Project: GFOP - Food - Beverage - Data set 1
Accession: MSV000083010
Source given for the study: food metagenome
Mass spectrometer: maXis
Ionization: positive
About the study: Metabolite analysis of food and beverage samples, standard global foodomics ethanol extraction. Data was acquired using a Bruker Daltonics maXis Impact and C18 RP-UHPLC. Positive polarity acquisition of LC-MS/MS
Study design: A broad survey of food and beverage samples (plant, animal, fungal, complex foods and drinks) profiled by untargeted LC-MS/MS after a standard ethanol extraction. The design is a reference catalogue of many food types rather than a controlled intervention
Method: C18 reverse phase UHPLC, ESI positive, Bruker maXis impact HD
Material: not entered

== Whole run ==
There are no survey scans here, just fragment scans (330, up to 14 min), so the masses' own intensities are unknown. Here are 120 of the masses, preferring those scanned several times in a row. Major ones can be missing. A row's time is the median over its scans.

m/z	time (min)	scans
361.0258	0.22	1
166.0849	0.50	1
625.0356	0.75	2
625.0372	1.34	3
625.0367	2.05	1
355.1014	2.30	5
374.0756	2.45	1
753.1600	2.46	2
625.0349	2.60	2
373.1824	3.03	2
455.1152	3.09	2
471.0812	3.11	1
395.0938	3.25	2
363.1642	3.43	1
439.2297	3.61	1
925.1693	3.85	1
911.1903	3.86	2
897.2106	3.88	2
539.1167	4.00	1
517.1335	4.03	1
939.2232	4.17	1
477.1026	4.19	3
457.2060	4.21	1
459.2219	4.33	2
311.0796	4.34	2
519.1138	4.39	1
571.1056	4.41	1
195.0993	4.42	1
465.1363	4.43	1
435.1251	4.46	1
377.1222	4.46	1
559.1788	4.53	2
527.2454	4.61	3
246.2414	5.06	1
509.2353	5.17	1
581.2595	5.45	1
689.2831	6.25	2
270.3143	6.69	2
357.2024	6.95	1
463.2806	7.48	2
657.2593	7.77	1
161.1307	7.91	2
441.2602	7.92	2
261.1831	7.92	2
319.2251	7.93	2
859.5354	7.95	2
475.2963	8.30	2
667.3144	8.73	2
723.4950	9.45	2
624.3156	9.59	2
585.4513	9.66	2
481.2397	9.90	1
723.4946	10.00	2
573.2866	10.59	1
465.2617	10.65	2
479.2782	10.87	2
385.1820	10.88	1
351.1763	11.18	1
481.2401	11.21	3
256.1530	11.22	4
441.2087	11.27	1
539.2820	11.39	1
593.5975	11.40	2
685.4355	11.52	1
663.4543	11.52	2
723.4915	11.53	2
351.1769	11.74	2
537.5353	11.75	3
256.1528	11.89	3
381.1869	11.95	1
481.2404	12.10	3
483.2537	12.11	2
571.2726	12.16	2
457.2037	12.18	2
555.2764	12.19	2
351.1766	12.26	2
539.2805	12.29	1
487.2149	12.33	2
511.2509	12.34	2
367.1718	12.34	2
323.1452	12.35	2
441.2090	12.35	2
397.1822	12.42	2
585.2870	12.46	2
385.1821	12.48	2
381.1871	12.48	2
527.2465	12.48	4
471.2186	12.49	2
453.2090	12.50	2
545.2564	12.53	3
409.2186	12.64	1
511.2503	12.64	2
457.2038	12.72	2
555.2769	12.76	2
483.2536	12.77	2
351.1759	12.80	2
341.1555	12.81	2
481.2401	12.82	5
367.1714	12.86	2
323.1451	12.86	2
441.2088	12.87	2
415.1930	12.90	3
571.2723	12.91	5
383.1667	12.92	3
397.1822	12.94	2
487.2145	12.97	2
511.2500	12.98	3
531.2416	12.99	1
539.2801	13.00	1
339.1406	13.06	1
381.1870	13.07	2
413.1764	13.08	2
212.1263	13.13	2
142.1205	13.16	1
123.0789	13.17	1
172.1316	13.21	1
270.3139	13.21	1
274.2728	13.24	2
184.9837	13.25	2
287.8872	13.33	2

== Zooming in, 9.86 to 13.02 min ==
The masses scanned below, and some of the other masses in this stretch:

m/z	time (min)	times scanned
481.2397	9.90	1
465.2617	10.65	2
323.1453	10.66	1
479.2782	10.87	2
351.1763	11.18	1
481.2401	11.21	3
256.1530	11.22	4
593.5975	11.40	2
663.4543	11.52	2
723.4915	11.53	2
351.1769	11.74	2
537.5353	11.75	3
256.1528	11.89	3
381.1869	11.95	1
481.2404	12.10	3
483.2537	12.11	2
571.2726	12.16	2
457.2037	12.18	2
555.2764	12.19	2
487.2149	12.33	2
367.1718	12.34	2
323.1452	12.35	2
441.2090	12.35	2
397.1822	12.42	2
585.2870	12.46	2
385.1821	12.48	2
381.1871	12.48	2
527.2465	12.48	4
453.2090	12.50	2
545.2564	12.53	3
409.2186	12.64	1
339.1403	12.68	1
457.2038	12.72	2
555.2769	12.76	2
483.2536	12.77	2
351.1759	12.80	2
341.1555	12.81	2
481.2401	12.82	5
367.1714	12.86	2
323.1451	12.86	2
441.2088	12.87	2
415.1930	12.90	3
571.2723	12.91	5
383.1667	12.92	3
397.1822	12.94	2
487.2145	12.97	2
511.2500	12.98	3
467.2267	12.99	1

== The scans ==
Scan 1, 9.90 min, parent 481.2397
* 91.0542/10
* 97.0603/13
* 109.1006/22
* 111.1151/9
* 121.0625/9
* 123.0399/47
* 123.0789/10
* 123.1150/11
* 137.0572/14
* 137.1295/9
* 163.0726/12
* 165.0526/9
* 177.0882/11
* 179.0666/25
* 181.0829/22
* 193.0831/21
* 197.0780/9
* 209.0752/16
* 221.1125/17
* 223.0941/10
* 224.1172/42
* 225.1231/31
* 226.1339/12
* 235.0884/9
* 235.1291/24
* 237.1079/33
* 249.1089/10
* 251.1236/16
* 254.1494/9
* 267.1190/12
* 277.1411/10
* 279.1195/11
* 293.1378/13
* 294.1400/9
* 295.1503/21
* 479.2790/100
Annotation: Low-mass fragments fit 109.1006 C8H13+, 91.0542 C7H7+. No formula scored well. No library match.

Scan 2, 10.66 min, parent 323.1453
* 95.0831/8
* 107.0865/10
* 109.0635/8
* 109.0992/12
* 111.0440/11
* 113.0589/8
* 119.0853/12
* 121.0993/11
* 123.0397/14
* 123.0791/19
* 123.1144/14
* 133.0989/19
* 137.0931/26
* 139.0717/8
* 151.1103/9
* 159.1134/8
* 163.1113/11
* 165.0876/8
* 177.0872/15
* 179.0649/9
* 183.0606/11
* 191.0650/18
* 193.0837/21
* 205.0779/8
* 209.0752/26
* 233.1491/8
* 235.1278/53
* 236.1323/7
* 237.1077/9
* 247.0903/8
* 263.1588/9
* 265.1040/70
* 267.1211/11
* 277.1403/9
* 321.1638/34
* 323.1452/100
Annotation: Losses from the precursor: CH2O2 to 277.1403, C6H10O4 to 177.0872. Low-mass fragments fit 119.0853 C9H11+, 107.0865 C8H11+. No formula scored well. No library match.

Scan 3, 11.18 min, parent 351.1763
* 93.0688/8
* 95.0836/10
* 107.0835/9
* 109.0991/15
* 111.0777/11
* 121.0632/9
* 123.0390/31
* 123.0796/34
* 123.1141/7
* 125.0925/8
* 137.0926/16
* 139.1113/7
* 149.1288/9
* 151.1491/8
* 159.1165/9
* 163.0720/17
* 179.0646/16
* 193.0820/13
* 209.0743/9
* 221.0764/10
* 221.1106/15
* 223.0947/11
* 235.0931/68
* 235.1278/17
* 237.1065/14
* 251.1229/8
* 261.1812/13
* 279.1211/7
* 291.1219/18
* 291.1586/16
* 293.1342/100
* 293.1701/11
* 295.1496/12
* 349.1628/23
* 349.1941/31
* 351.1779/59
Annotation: C17H28NaO6+; most likely C17H28O6 as [M+Na]+. No structure assigned. Estimated probability 0.80.

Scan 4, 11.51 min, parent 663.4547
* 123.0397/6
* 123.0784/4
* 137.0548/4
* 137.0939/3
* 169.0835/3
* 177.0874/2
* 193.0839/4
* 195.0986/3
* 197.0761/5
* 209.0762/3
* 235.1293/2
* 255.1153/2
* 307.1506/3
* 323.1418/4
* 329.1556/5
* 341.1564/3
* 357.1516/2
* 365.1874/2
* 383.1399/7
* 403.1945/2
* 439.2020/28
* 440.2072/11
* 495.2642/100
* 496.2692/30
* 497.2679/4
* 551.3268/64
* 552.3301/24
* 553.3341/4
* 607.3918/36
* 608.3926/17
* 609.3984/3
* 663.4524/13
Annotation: [M+H]+, C42H63O4P, CC(C)(C)c1ccc(OP(=O)(Oc2ccc(C(C)(C)C)cc2C(C)(C)C)Oc2ccc(C(C)(C)C)cc2C(C)(C)C)c(C(C)(C)C)c1, Tris(2,4-di-tert-butylphenyl)phosphate [level 2]. Class: Organic acids and derivatives / Organic phosphoric acids and derivatives.

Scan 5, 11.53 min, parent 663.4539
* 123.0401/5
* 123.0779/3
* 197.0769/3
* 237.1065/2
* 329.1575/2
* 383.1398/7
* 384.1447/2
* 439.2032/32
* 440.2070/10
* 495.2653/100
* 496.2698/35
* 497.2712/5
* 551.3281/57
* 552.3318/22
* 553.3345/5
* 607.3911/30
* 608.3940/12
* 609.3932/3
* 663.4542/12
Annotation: [M+H]+ of Tris(2,4-di-tert-butylphenyl)phosphate (C42H63O4P); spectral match. CC(C)(C)c1ccc(OP(=O)(Oc2ccc(C(C)(C)C)cc2C(C)(C)C)Oc2ccc(C(C)(C)C)cc2C(C)(C)C)c(C(C)(C)C)c1. Compound class: Organic acids and derivatives > Organic phosphoric acids and derivatives.

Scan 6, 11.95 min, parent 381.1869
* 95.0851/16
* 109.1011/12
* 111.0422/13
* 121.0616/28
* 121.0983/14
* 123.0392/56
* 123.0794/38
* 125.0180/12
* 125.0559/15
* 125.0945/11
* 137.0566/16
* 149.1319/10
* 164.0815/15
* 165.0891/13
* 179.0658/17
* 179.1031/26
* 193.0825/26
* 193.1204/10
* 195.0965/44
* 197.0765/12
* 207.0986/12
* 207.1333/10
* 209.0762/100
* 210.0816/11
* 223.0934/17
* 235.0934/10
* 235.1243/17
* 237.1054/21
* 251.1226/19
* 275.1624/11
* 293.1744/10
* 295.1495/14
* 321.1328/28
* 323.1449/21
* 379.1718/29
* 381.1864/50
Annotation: Low-mass fragments fit 149.1319 C11H17+, 109.1011 C8H13+, 95.0851 C7H11+. No formula scored well. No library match.

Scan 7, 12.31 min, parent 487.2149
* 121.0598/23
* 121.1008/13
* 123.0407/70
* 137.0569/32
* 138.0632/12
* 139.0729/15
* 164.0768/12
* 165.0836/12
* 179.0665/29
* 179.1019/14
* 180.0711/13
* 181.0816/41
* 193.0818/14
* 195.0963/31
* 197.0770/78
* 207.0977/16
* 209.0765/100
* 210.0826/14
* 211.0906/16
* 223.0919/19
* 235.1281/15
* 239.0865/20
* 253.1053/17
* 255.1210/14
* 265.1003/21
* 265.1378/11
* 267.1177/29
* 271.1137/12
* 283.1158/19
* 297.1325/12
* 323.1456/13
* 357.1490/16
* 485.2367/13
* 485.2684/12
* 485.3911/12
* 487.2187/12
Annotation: Low-mass fragments fit 121.1008 C9H13+. No formula scored well. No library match.

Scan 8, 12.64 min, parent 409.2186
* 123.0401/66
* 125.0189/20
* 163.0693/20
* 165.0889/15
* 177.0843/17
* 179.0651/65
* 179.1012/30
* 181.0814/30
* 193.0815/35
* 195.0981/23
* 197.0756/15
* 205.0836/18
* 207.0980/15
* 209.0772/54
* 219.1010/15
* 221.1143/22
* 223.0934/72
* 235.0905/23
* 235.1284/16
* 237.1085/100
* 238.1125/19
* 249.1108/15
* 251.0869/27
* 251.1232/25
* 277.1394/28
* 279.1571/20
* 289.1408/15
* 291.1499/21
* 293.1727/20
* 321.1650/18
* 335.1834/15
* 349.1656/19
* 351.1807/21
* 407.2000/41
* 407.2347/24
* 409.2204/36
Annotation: No formula scored well. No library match.

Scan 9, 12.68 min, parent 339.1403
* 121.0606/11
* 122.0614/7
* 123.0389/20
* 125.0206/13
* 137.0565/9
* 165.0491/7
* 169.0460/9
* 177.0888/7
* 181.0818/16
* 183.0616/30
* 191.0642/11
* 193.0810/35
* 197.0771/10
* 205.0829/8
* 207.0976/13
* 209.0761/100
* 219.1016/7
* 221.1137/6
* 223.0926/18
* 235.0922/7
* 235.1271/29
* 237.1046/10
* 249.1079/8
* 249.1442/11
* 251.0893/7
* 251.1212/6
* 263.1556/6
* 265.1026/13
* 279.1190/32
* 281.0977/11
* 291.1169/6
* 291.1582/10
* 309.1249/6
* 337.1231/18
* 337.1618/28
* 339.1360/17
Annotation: Losses from the precursor: C2H4O2 to 279.1190, C5H8O4 to 207.0976. Ion formula probably C15H24NaO7+. The call may need more than this one scan. Much of the strong signal is not assigned to this ion.

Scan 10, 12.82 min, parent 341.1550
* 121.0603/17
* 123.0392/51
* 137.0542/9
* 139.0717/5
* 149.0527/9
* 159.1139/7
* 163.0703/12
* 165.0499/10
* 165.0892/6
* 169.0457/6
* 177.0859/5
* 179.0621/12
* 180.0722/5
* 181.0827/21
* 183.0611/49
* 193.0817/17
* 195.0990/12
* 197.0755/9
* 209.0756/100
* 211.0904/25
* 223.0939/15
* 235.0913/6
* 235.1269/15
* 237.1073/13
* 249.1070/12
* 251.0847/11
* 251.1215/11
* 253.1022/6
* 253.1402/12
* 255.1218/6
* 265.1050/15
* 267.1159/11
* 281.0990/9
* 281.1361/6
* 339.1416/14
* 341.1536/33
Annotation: Ion formula probably C15H26NaO7+. This ion alone may not settle the call. Much of the strong signal is not assigned to this ion.

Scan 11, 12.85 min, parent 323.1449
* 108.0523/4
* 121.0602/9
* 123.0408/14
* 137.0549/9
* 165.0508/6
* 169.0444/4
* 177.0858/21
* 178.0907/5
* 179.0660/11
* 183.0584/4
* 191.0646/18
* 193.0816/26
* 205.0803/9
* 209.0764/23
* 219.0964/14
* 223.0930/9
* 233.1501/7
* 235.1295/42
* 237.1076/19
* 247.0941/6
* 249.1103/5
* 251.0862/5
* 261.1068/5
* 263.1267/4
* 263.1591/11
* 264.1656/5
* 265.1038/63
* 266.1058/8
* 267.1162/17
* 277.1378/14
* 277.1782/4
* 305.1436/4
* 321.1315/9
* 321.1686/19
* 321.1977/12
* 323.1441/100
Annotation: Losses from the precursor: CH2O2 to 277.1378, C6H10O4 to 177.0858. Ion formula probably C15H24NaO6+. May be an in-source fragment.

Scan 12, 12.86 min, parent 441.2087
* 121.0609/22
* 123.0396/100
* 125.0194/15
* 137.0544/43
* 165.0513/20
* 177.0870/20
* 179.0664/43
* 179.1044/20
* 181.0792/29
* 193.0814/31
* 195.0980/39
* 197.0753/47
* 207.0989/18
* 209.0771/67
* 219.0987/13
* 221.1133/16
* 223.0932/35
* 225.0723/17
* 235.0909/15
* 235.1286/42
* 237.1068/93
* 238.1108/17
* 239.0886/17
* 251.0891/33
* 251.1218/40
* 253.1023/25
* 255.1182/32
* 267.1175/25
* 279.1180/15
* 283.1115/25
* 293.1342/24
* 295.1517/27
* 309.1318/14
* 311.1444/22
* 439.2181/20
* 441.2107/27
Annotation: No formula scored well. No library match.

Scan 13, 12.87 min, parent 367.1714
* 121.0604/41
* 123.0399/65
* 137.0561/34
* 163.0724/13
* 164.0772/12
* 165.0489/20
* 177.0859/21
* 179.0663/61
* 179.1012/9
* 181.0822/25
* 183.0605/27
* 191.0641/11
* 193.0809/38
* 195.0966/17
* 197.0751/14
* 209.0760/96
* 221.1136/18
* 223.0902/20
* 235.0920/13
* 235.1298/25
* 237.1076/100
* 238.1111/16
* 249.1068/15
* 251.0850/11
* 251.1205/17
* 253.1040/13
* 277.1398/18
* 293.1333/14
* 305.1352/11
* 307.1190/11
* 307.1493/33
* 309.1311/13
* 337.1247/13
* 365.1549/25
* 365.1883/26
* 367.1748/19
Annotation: Losses from the precursor: C2H4O2 to 307.1493, C6H10O4 to 221.1136. Ion formula probably C17H28NaO7+. The call may need more than this one scan. Much of the strong signal is not assigned to this ion.

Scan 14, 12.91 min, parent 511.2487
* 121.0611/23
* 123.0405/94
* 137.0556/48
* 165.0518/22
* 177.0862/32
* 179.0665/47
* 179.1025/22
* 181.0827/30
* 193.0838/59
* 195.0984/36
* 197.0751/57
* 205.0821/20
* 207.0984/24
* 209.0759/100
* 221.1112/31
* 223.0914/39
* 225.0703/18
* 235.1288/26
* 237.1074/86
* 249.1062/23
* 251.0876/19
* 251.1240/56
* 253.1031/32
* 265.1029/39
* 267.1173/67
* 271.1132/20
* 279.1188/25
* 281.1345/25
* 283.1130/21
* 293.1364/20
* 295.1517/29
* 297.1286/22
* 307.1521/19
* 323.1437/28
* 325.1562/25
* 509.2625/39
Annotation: Ion formula probably C22H35N6O8+. The call may need more than this one scan. Estimated probability 0.68.

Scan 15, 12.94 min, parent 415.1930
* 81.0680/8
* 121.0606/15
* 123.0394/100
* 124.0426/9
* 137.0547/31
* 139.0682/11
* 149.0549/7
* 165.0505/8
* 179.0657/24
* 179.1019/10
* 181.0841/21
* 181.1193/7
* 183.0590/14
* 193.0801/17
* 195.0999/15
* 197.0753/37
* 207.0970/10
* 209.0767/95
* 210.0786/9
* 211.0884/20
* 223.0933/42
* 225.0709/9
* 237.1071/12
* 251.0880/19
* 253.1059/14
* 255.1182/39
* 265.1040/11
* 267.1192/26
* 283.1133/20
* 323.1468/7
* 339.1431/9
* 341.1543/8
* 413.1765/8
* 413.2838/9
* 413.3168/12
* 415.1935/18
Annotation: Ion formula probably C18H32NaO9+. This ion alone may not settle the call.

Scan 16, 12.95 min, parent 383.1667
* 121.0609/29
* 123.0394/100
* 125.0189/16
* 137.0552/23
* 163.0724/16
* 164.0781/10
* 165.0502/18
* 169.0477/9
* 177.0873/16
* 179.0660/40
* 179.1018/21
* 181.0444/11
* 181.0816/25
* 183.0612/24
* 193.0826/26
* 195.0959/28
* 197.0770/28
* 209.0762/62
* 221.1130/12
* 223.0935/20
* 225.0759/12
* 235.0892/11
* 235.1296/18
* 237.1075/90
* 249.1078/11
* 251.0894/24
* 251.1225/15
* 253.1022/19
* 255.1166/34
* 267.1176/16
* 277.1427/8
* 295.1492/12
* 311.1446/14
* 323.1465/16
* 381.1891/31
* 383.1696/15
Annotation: Losses from the precursor: C2H4O2 to 323.1465, C5H8O4 to 251.1225, C6H10O5 to 221.1130. Ion formula probably C17H28NaO8+. A better scan would help confirm this.

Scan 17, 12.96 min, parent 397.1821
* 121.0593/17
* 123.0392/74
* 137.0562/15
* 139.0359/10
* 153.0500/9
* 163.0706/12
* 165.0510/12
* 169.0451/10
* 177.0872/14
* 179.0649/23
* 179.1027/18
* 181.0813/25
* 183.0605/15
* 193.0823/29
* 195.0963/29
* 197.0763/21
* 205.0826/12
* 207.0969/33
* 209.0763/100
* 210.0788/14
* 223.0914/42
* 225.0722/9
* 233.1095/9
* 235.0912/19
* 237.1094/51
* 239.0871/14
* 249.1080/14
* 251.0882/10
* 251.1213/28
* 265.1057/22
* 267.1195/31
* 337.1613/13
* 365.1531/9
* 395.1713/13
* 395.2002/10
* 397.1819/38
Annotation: Losses from the precursor: C2H4O2 to 337.1613. Ion formula probably C18H30NaO8+. A better scan would help confirm this.

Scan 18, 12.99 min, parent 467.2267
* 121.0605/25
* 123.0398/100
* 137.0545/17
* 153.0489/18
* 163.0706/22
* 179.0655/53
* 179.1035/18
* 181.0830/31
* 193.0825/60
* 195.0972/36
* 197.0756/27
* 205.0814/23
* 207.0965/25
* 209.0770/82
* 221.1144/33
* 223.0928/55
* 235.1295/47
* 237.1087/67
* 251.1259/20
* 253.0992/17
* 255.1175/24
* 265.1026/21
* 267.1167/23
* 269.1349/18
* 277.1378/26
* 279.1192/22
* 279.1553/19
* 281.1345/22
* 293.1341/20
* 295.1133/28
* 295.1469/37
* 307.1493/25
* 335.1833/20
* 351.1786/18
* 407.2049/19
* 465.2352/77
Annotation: Losses from the precursor: C2H4O2 to 407.2049, C5H8O4 to 335.1833. No formula scored well. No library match.

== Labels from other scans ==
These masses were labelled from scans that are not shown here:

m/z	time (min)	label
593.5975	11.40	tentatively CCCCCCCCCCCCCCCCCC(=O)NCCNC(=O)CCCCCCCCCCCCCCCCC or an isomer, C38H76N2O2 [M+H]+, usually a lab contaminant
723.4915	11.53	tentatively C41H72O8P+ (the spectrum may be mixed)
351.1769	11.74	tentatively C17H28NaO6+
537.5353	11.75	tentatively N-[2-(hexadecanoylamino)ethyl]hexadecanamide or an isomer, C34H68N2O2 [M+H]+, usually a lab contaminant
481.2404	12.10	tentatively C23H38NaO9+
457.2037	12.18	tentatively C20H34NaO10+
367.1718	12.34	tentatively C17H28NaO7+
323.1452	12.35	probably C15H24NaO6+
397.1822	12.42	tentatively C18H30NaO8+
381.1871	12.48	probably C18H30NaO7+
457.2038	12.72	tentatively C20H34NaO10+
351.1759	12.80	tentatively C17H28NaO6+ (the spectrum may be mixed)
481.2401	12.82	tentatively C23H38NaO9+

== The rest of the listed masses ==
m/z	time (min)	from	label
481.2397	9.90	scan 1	not assigned
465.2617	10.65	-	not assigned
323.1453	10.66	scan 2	not assigned
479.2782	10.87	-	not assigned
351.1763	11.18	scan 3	probably C17H28O6 [M+Na]+
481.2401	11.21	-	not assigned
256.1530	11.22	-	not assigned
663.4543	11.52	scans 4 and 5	putatively Tris(2,4-di-tert-butylphenyl)phosphate, C42H63O4P [M+H]+, usually a lab contaminant
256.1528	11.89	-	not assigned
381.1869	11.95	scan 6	not assigned
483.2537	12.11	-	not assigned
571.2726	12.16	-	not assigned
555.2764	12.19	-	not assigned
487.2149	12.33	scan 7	not assigned
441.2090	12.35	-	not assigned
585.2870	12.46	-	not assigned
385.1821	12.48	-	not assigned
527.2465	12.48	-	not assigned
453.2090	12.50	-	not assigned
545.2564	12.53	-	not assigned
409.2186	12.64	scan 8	not assigned
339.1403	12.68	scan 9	tentatively C15H24NaO7+ (the spectrum may be mixed)
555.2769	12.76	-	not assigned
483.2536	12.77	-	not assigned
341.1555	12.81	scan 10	tentatively C15H26NaO7+ (the spectrum may be mixed)
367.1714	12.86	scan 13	tentatively C17H28NaO7+ (the spectrum may be mixed)
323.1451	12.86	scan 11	tentatively C15H24NaO6+
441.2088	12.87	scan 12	not assigned
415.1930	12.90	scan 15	tentatively C18H32NaO9+
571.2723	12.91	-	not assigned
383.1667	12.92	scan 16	tentatively C17H28NaO8+
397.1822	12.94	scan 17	tentatively C18H30NaO8+
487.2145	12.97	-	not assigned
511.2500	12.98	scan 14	tentatively C22H35N6O8+
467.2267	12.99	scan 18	not assigned